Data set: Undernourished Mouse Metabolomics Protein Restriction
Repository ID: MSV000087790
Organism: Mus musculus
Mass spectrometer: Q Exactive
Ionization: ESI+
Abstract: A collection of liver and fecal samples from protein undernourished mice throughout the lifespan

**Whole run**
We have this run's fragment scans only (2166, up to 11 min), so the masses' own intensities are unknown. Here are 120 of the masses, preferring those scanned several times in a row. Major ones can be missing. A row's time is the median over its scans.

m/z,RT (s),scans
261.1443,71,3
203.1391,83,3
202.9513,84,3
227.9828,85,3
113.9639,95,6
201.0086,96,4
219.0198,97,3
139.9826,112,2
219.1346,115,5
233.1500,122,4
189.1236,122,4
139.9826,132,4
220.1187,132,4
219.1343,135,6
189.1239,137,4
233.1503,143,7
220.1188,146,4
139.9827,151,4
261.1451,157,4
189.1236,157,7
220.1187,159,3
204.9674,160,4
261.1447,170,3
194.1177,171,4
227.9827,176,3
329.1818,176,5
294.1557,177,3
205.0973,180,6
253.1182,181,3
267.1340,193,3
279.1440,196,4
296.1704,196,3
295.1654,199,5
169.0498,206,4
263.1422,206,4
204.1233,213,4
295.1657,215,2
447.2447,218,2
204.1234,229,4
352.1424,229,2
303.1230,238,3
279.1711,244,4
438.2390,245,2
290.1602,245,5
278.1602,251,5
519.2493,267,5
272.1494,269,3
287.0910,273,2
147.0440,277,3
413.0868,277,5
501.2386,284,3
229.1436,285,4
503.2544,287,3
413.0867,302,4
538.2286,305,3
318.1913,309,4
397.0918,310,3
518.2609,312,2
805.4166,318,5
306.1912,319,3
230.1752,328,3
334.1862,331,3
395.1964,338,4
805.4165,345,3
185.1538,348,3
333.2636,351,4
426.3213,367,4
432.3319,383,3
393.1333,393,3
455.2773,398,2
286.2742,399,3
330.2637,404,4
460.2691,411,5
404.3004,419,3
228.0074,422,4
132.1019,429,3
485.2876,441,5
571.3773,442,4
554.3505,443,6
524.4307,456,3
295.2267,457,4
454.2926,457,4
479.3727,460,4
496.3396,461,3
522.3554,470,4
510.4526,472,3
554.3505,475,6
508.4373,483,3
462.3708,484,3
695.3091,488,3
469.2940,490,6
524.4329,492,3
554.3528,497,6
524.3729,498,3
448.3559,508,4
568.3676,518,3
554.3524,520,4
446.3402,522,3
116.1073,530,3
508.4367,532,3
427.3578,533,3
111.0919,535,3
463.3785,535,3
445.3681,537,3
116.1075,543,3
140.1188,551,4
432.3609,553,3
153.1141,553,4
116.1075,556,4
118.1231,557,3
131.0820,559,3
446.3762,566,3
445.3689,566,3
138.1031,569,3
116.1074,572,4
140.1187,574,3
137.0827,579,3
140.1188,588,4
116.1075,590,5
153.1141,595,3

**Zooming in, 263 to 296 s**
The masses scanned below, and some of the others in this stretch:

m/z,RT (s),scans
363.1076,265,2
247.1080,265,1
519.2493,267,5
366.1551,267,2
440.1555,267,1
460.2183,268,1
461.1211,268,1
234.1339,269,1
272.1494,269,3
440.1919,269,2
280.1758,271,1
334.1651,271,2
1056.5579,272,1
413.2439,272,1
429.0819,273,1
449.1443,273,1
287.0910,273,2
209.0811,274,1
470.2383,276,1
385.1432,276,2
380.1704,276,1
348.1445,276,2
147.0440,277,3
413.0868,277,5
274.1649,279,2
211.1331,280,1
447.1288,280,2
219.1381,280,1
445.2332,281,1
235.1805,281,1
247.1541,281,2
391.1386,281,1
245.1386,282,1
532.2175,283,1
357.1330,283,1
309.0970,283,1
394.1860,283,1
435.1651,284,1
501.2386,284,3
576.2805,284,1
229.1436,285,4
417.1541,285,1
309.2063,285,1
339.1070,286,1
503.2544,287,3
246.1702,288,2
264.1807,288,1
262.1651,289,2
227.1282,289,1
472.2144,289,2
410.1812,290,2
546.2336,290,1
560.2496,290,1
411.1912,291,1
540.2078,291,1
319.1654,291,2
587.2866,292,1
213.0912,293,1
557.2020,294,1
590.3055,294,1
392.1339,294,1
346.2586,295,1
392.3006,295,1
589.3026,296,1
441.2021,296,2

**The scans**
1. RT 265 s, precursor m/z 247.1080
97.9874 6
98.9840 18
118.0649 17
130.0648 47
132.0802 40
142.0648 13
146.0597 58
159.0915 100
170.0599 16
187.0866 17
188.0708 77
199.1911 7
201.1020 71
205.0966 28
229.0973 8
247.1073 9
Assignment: N-Acetyltryptophan, C13H14N2O3, [M+H]+, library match (level 2). SMILES CC(O)=NC(Cc1c[nH]c2ccccc12)C(=O)O.
Fragment ions:
  118.0649: C8H8N+
  130.0648: C9H8N+ indolylmethyl (quinolinium)
  132.0802: C9H10N+
  142.0648: C10H8N+
  146.0597: C9H8NO+
  159.0915: C10H11N2+ tryptophan immonium
  170.0599: C11H8NO+ loss of C2H7NO2
  187.0866: C11H11N2O+ loss of C2H4O2
  188.0708: C11H10NO2+ loss of C2H5NO
  201.1020: C12H13N2O+ loss of CH2O2
  205.0966: C11H13N2O2+ loss of C2H2O
  229.0973: C13H13N2O2+ loss of H2O
  247.1073: C13H15N2O3+ (precursor)

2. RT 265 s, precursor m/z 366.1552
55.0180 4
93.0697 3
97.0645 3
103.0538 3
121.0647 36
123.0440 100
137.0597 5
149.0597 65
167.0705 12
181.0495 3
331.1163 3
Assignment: C18H24NO7+; most likely C18H20O7 as [M+NH4]+. No structure assigned. Estimated probability 0.92.
Fragment ions:
  55.0180: C3H3O+
  121.0647: C8H9O+
  123.0440: C7H7O2+
  137.0597: C8H9O2+
  149.0597: C9H9O2+
  167.0705: C9H11O3+

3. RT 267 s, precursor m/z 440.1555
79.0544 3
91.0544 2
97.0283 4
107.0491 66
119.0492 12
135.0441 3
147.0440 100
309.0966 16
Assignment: Tentative composition C20H26NO10+. Estimated probability 0.56.
Fragment ions:
  97.0283: C5H5O2+
  107.0491: C7H7O+
  119.0492: C8H7O+
  147.0440: C9H7O2+
  309.0966: C15H17O7+

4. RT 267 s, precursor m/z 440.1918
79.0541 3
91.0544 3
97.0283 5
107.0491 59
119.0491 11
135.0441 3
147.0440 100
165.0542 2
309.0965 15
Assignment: Tentative composition C21H30NO9+. Estimated probability 0.66.
Fragment ions:
  97.0283: C5H5O2+
  107.0491: C7H7O+
  119.0491: C8H7O+
  147.0440: C9H7O2+
  309.0965: C15H17O7+

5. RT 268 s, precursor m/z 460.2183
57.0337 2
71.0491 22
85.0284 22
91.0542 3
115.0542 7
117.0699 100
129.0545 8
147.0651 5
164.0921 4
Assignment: [M+NH4]+ of C21H30O10; a weak lead is CC1OC(OCC2OC(OCC=Cc3ccccc3)C(O)C(O)C2O)C(O)C(O)C1O or something close to it. Estimated probability 0.52.
Candidates for C21H30O10 [M+NH4]+, with the chance of each:
  CC1OC(OCC2OC(OCC=Cc3ccccc3)C(O)C(O)C2O)C(O)C(O)C1O: 33%
  something else: 67%
Fragment ions:
  71.0491: C4H7O+
  85.0284: C4H5O2+
  115.0542: C9H7+
  117.0699: C9H9+
  129.0545: C6H9O3+
  147.0651: C6H11O4+

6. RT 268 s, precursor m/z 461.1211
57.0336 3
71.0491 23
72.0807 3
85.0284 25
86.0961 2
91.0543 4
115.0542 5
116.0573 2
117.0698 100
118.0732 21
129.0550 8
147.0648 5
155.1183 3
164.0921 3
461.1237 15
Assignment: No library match. Candidate ion formulas, none certain: C18H25N2O10S+ 0.19. Low-mass fragments fit 129.0550 C6H9O3+, 117.0698 C9H9+, 115.0542 C9H7+, 85.0284 C4H5O2+, 71.0491 C4H7O+.

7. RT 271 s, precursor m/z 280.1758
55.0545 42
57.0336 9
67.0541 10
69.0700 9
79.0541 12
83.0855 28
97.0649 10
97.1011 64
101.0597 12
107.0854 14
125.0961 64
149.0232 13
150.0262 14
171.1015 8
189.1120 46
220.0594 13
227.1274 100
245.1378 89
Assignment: C12H26NO6+; most likely C12H22O6 as [M+NH4]+. No structure assigned. Estimated probability 0.96.
Fragment ions:
  55.0545: C4H7+
  57.0336: C3H5O+
  67.0541: C5H7+
  69.0700: C5H9+
  79.0541: C6H7+
  83.0855: C6H11+
  97.0649: C6H9O+
  97.1011: C7H13+
  101.0597: C5H9O2+
  107.0854: C8H11+
  125.0961: C8H13O+
  171.1015: C9H15O3+
  189.1120: C9H17O4+ loss of C3H9NO2
  227.1274: C12H19O4+ loss of 2 H2O + NH3
  245.1378: C12H21O5+ loss of H2O + NH3

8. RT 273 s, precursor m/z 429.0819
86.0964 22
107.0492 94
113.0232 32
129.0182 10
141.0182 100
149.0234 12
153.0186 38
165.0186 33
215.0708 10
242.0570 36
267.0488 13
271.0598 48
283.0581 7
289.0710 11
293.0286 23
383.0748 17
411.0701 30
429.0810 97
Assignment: The ion is best explained as C21H17O10+.
Fragment ions:
  107.0492: C7H7O+
  113.0232: C5H5O3+
  129.0182: C5H5O4+
  141.0182: C6H5O4+
  149.0234: C8H5O3+
  153.0186: C7H5O4+
  165.0186: C8H5O4+
  215.0708: C13H11O3+
  242.0570: C14H10O4+•
  267.0488: C12H11O7+
  271.0598: C15H11O5+
  289.0710: C15H13O6+
  293.0286: C13H9O8+
  383.0748: C20H15O8+ loss of CH2O2
  411.0701: C21H15O9+ loss of H2O
  429.0810: C21H17O10+ (precursor)

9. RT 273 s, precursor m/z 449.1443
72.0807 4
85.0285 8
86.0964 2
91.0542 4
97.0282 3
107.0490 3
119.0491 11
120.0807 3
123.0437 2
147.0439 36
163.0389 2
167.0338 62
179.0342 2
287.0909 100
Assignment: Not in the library, but it fragments like naringenin-7-O-glucoside (O=C1CC(c2ccc(O)cc2)Oc2cc(OC3OC(CO)C(O)C(O)C3O)cc(O)c21) offset by +14.0157 = +CH2. That gives C22H24O10 ([M+H]+). Suggests one more CH2 (methylated form or homolog).
Fragment ions:
  85.0285: C4H5O2+
  91.0542: C7H7+
  97.0282: C5H5O2+
  107.0490: C7H7O+
  119.0491: C8H7O+
  123.0437: C7H7O2+
  147.0439: C9H7O2+
  167.0338: C8H7O4+
  179.0342: C9H7O4+
  287.0909: C16H15O5+

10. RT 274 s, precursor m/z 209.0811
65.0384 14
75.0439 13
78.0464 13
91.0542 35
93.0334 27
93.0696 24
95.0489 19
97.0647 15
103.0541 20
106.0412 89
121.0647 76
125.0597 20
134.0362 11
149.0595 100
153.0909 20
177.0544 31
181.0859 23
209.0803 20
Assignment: Composition C11H13O4+; not identified further. Estimated probability 1.00.
Fragment ions:
  65.0384: C5H5+
  75.0439: C3H7O2+
  78.0464: C6H6+•
  91.0542: C7H7+
  93.0334: C6H5O+
  93.0696: C7H9+
  95.0489: C6H7O+
  97.0647: C6H9O+
  103.0541: C8H7+
  106.0412: C7H6O+•
  121.0647: C8H9O+ loss of C3H4O3
  125.0597: C7H9O2+ loss of C4H4O2
  134.0362: C8H6O2+•
  149.0595: C9H9O2+ loss of C2H4O2
  153.0909: C9H13O2+ loss of C2O2
  177.0544: C10H9O3+ loss of CH4O
  181.0859: C10H13O3+ loss of CO
  209.0803: C11H13O4+ (precursor)

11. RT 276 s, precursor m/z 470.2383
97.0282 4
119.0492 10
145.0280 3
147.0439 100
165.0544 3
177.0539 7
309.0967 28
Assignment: C23H36NO9+; most likely C23H32O9 as [M+NH4]+. No structure assigned. Estimated probability 0.97. Class: Fatty Acyls.
Fragment ions:
  119.0492: C8H7O+
  147.0439: C9H7O2+
  177.0539: C10H9O3+
  309.0967: C15H17O7+

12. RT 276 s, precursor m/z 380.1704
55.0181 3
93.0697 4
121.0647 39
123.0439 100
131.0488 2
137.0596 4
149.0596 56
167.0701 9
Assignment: C19H26NO7+; most likely C19H22O7 as [M+NH4]+. No structure assigned. Estimated probability 0.97.
Fragment ions:
  121.0647: C8H9O+
  123.0439: C7H7O2+
  149.0596: C9H9O2+
  167.0701: C9H11O3+

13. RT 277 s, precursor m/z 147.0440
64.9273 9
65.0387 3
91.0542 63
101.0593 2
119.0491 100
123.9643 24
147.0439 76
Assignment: Composition C9H7O2+; not identified further. Estimated probability 1.00.
Fragment ions:
  91.0542: C7H7+ loss of C2O2
  119.0491: C8H7O+ loss of CO
  147.0439: C9H7O2+ (precursor)

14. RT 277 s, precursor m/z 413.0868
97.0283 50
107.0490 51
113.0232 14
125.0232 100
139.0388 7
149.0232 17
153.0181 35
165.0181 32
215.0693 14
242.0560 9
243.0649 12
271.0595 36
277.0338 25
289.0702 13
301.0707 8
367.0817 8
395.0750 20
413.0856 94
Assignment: Composition C21H17O9+; not identified further. Estimated probability 0.99.
Fragment ions:
  97.0283: C5H5O2+
  107.0490: C7H7O+
  113.0232: C5H5O3+
  125.0232: C6H5O3+
  139.0388: C7H7O3+
  149.0232: C8H5O3+
  153.0181: C7H5O4+
  165.0181: C8H5O4+
  215.0693: C13H11O3+
  243.0649: C14H11O4+
  271.0595: C15H11O5+
  277.0338: C13H9O7+
  289.0702: C15H13O6+
  301.0707: C16H13O6+
  367.0817: C20H15O7+ loss of CH2O2
  395.0750: C21H15O8+ loss of H2O
  413.0856: C21H17O9+ (precursor)

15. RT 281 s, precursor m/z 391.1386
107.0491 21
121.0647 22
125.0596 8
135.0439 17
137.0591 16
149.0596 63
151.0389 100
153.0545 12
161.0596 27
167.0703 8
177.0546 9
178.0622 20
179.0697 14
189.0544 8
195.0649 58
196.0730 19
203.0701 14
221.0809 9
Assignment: C20H23O8+; most likely C20H22O8 as [M+H]+. No structure assigned. Estimated probability 0.81.
Fragment ions:
  107.0491: C7H7O+
  121.0647: C8H9O+
  125.0596: C7H9O2+
  135.0439: C8H7O2+
  137.0591: C8H9O2+
  149.0596: C9H9O2+
  151.0389: C8H7O3+
  153.0545: C8H9O3+
  161.0596: C10H9O2+
  167.0703: C9H11O3+
  177.0546: C10H9O3+
  178.0622: C10H10O3+•
  179.0697: C10H11O3+
  189.0544: C11H9O3+
  195.0649: C10H11O4+
  196.0730: C10H12O4+•
  203.0701: C12H11O3+
  221.0809: C12H13O4+

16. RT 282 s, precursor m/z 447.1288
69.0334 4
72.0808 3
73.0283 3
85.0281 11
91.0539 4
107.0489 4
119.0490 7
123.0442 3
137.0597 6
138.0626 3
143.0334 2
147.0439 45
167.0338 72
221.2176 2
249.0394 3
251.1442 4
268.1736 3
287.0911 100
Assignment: C22H23O10+; most likely C22H22O10 as [M+H]+. No structure assigned. Estimated probability 0.98.
Fragment ions:
  85.0281: C4H5O2+
  119.0490: C8H7O+
  137.0597: C8H9O2+
  147.0439: C9H7O2+
  167.0338: C8H7O4+
  287.0911: C16H15O5+

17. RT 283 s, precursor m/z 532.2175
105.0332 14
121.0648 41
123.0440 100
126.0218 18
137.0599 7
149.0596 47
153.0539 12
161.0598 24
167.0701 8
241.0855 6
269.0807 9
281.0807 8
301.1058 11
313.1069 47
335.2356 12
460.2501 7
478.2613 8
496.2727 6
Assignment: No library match. Candidate ion formulas, none certain: C27H34NO10+ 0.70. If right, neutral C27H30O10, [M+NH4]+. Under C27H34NO10+: fragments: 335.2356 C24H31O+, 313.1069 C18H17O5+, 301.1058 C17H17O5+, 281.0807 C17H13O4+, 269.0807 C16H13O4+, 241.0855 C15H13O3+, 167.0701 C9H11O3+, 161.0598 C10H9O2+, 153.0539 C8H9O3+, 149.0596 C9H9O2+, 137.0599 C8H9O2+, 123.0440 C7H7O2+, 121.0648 C8H9O+, 105.0332 C7H5O+.

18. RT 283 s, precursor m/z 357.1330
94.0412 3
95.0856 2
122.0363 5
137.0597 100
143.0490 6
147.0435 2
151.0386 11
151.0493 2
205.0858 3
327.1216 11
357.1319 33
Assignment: Composition C20H21O6+; not identified further. Estimated probability 1.00.
Fragment ions:
  137.0597: C8H9O2+
  143.0490: C10H7O+
  151.0386: C8H7O3+
  327.1216: C19H19O5+ loss of CH2O
  357.1319: C20H21O6+ (precursor)

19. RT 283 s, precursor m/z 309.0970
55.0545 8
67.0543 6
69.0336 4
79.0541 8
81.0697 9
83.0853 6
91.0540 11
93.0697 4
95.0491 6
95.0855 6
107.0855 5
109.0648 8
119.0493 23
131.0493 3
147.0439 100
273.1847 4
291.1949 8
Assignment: Composition C15H17O7+; not identified further. Estimated probability 1.00.
Fragment ions:
  55.0545: C4H7+
  67.0543: C5H7+
  79.0541: C6H7+
  81.0697: C6H9+
  83.0853: C6H11+
  91.0540: C7H7+
  95.0491: C6H7O+
  95.0855: C7H11+
  107.0855: C8H11+
  109.0648: C7H9O+
  119.0493: C8H7O+
  147.0439: C9H7O2+

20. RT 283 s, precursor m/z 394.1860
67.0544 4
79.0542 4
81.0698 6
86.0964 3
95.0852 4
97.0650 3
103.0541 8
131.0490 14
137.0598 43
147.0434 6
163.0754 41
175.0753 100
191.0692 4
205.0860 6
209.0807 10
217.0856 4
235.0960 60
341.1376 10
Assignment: C20H28NO7+; most likely C20H24O7 as [M+NH4]+. No structure assigned. Estimated probability 0.97.
Fragment ions:
  79.0542: C6H7+
  81.0698: C6H9+
  103.0541: C8H7+
  131.0490: C9H7O+
  137.0598: C8H9O2+
  147.0434: C9H7O2+
  163.0754: C10H11O2+
  175.0753: C11H11O2+
  205.0860: C12H13O3+
  209.0807: C11H13O4+
  217.0856: C13H13O3+
  235.0960: C13H15O4+
  341.1376: C20H21O5+ loss of 2 H2O + NH3

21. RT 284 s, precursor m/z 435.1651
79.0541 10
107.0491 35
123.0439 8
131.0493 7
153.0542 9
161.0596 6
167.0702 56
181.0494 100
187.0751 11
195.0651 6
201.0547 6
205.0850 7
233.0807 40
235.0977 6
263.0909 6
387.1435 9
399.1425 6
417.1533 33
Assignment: C22H27O9+; most likely C22H26O9 as [M+H]+. No structure assigned. Estimated probability 0.97. Class: Furanoid lignans.
Candidates for C22H26O9 [M+H]+, with the chance of each:
  Ciwujiatone, COc1cc(C(=O)C2COC(c3cc(OC)c(O)c(OC)c3)C2CO)cc(OC)c1O: 45%
  something else: 55%
Fragment ions:
  79.0541: C6H7+
  107.0491: C7H7O+
  123.0439: C7H7O2+
  131.0493: C9H7O+
  153.0542: C8H9O3+
  161.0596: C10H9O2+
  167.0702: C9H11O3+
  181.0494: C9H9O4+
  187.0751: C12H11O2+
  195.0651: C10H11O4+
  201.0547: C12H9O3+
  205.0850: C12H13O3+
  233.0807: C13H13O4+
  263.0909: C14H15O5+
  387.1435: C21H23O7+ loss of CH4O2
  399.1425: C22H23O7+ loss of 2 H2O
  417.1533: C22H25O8+ loss of H2O

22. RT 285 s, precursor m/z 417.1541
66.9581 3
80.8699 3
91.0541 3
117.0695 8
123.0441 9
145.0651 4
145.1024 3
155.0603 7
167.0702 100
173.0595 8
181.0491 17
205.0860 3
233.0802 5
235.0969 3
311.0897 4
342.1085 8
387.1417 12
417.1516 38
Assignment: Appears at about the same time as scan 21, and the two masses fit one molecule, C22H26O9, as [M+H]+ there and [M+H-H2O]+ here. That would make the ion C22H25O8+.
Fragment ions:
  117.0695: C9H9+
  123.0441: C7H7O2+
  145.0651: C10H9O+
  167.0702: C9H11O3+
  173.0595: C11H9O2+
  181.0491: C9H9O4+
  233.0802: C13H13O4+
  311.0897: C18H15O5+
  387.1417: C21H23O7+ loss of CH2O
  417.1516: C22H25O8+ (precursor)

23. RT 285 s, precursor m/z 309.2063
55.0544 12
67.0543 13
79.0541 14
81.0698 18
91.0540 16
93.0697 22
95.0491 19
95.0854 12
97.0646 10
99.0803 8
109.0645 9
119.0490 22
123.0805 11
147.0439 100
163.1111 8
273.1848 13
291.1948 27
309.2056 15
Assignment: Composition C18H29O4+; not identified further. Estimated probability 1.00.
Fragment ions:
  55.0544: C4H7+
  67.0543: C5H7+
  79.0541: C6H7+
  81.0698: C6H9+
  91.0540: C7H7+
  93.0697: C7H9+
  95.0491: C6H7O+
  95.0854: C7H11+
  97.0646: C6H9O+
  99.0803: C6H11O+
  109.0645: C7H9O+
  119.0490: C8H7O+
  123.0805: C8H11O+
  147.0439: C9H7O2+
  163.1111: C11H15O+
  273.1848: C18H25O2+ loss of 2 H2O
  291.1948: C18H27O3+ loss of H2O
  309.2056: C18H29O4+ (precursor)

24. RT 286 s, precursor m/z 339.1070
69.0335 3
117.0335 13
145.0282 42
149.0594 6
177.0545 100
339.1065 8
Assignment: Composition C16H19O8+; not identified further. Estimated probability 1.00. Class: Cinnamic acids and derivatives.
Fragment ions:
  117.0335: C8H5O+
  145.0282: C9H5O2+
  149.0594: C9H9O2+
  177.0545: C10H9O3+
  339.1065: C16H19O8+ (precursor)

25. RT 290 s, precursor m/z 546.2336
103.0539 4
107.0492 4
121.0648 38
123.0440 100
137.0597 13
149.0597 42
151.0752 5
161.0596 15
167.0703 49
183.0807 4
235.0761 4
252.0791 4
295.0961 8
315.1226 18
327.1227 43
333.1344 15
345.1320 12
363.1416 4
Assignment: Tentative composition C28H36NO10+. Estimated probability 0.55.
Fragment ions:
  103.0539: C8H7+
  121.0648: C8H9O+
  123.0440: C7H7O2+
  137.0597: C8H9O2+
  149.0597: C9H9O2+
  151.0752: C9H11O2+
  161.0596: C10H9O2+
  167.0703: C9H11O3+
  235.0761: C16H11O2+
  295.0961: C18H15O4+
  315.1226: C18H19O5+
  327.1227: C19H19O5+
  333.1344: C18H21O6+
  345.1320: C19H21O6+

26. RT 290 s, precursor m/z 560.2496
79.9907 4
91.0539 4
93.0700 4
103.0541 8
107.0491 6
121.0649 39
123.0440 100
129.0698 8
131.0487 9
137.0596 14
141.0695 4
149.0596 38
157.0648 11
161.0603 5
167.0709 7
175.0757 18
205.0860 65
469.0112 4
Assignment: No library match. Candidate ion formulas, none certain: C29H38NO10+ 0.69. Under C29H38NO10+: peaks explained: 205.0860 C12H13O3+, 175.0757 C11H11O2+, 167.0709 C9H11O3+, 161.0603 C10H9O2+, 157.0648 C11H9O+, 149.0596 C9H9O2+, 141.0695 C11H9+, 137.0596 C8H9O2+, 131.0487 C9H7O+, 129.0698 C10H9+, 123.0440 C7H7O2+, 121.0649 C8H9O+, 107.0491 C7H7O+, 103.0541 C8H7+, 91.0539 C7H7+.

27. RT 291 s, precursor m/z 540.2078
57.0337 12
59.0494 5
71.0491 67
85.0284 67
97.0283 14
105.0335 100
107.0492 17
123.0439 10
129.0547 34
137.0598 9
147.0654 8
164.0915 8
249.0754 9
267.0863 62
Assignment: C25H34NO12+; most likely C25H30O12 as [M+NH4]+. No structure assigned. Estimated probability 1.00.
Fragment ions:
  57.0337: C3H5O+
  59.0494: C3H7O+
  71.0491: C4H7O+
  85.0284: C4H5O2+
  97.0283: C5H5O2+
  105.0335: C7H5O+
  107.0492: C7H7O+
  123.0439: C7H7O2+
  129.0547: C6H9O3+
  137.0598: C8H9O2+
  147.0654: C6H11O4+
  164.0915: C6H14NO4+
  249.0754: C13H13O5+
  267.0863: C13H15O6+

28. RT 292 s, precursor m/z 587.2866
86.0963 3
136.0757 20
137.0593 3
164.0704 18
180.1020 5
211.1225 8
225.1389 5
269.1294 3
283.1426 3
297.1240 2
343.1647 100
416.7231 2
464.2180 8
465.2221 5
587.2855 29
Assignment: C33H39N4O6+; most likely C33H38N4O6 as [M+H]+. No structure assigned. Estimated probability 0.94. Class: Tetrapyrroles and derivatives.
Candidates for C33H38N4O6 [M+H]+, with the chance of each:
  C=CC1=C(C)C(Cc2[nH]c(C=C3N=C(CC4NC(=O)C(C)=C4C=C)C(C)=C3CCC(=O)O)c(CCC(=O)O)c2C)NC1=O (in silico): 13%
  something else: 87%
Fragment ions:
  136.0757: C8H10NO+
  164.0704: C9H10NO2+
  180.1020: C10H14NO2+
  211.1225: C14H15N2+
  225.1389: C15H17N2+
  343.1647: C19H23N2O4+
  464.2180: C26H30N3O5+
  587.2855: C33H39N4O6+ (precursor)

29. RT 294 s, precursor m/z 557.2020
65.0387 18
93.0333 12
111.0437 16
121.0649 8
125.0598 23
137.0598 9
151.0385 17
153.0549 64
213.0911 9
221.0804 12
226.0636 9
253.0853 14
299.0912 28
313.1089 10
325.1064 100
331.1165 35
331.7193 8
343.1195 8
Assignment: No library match. Formula: undetermined. Low-mass fragments fit 153.0549 C8H9O3+, 125.0598 C7H9O2+, 121.0649 C8H9O+, 65.0387 C5H5+.

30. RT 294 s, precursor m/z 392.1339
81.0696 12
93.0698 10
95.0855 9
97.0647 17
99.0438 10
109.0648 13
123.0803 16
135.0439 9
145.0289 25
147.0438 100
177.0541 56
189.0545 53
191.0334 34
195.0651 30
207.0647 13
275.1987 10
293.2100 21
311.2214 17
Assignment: C19H22NO8+; most likely C19H18O8 as [M+NH4]+. No structure assigned. Estimated probability 0.86.
Fragment ions:
  81.0696: C6H9+
  93.0698: C7H9+
  95.0855: C7H11+
  97.0647: C6H9O+
  99.0438: C5H7O2+
  109.0648: C7H9O+
  123.0803: C8H11O+
  135.0439: C8H7O2+
  145.0289: C9H5O2+
  147.0438: C9H7O2+
  177.0541: C10H9O3+
  189.0545: C11H9O3+
  191.0334: C10H7O4+
  195.0651: C10H11O4+
  207.0647: C11H11O4+

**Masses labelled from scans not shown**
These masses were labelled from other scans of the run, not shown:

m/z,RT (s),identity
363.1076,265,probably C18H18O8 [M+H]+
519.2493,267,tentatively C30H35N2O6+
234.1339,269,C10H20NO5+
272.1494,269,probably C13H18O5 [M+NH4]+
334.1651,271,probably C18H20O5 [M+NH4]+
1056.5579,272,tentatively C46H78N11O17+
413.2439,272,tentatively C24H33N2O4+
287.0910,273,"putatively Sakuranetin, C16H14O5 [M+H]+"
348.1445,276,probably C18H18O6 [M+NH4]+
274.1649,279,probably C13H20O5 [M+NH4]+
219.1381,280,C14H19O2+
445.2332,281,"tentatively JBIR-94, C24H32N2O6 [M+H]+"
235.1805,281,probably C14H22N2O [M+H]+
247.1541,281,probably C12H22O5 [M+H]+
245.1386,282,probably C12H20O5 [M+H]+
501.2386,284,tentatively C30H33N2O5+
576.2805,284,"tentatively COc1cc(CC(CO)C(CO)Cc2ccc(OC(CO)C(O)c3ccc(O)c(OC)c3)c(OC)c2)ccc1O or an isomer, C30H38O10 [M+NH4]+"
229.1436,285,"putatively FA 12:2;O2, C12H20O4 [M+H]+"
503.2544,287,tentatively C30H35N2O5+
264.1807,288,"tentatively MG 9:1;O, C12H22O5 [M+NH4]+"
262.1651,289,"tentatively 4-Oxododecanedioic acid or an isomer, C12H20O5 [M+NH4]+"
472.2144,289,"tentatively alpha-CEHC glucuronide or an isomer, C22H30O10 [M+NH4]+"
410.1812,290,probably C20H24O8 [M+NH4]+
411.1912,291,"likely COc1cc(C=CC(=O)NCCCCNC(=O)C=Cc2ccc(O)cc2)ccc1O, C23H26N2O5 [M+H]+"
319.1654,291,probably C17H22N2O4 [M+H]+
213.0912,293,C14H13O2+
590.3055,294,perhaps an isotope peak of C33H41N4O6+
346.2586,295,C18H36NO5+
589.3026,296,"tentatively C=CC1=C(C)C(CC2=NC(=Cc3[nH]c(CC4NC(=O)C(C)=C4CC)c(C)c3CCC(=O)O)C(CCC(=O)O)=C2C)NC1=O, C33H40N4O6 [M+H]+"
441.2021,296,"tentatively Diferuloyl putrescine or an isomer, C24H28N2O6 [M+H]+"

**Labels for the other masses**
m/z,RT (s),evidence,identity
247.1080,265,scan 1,"putatively N-Acetyltryptophan, C13H14N2O3 [M+H]+"
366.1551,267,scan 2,probably C18H20O7 [M+NH4]+
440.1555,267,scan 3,tentatively C20H26NO10+
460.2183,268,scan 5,"tentatively CC1OC(OCC2OC(OCC=Cc3ccccc3)C(O)C(O)C2O)C(O)C(O)C1O or an isomer, C21H30O10 [M+NH4]+"
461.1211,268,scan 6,unknown
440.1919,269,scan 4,tentatively C21H30NO9+
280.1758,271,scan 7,probably C12H22O6 [M+NH4]+
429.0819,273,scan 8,C21H17O10+
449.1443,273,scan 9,probably C22H24O10 [M+H]+
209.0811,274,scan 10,C11H13O4+
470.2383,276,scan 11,probably C23H32O9 [M+NH4]+
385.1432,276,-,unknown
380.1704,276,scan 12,probably C19H22O7 [M+NH4]+
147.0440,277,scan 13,C9H7O2+
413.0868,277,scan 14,C21H17O9+
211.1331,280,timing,probably [M+H-H2O]+ of the molecule that gives 229.1436 (putatively FA 12:2;O2)
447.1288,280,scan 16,probably C22H22O10 [M+H]+
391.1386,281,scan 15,probably C20H22O8 [M+H]+
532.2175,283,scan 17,unknown
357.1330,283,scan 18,C20H21O6+
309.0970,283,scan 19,C15H17O7+
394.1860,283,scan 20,probably C20H24O7 [M+NH4]+
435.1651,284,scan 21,probably C22H26O9 [M+H]+
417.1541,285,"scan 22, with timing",probably [M+H-H2O]+ of the molecule that gives 435.1651 (C22H26O9)
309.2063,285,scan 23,C18H29O4+
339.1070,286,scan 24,C16H19O8+
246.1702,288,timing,probably [M+NH4]+ of the molecule that gives 229.1436 (putatively FA 12:2;O2)
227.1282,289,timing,probably [M+H-H2O]+ of the molecule that gives 262.1651 (tentatively 4-Oxododecanedioic acid or an isomer)
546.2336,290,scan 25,tentatively C28H36NO10+
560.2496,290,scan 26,unknown
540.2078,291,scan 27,probably C25H30O12 [M+NH4]+
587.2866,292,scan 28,probably C33H38N4O6 [M+H]+
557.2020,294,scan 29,unknown
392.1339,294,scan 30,probably C19H18O8 [M+NH4]+
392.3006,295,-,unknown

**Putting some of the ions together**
- At 284 s, 2 masses probably come from one molecule, C22H26O9: 435.1651 [M+H]+ and 417.1541 [M+H-H2O]+.
- At 285 s, 3 masses probably come from one molecule, putatively FA 12:2;O2 (C12H20O4): 229.1436 [M+H]+, 246.1702 [M+NH4]+ and 211.1331 [M+H-H2O]+.
- At 289 s, 2 masses probably come from one molecule, tentatively 4-Oxododecanedioic acid or an isomer (C12H20O5): 262.1651 [M+NH4]+ and 227.1282 [M+H-H2O]+.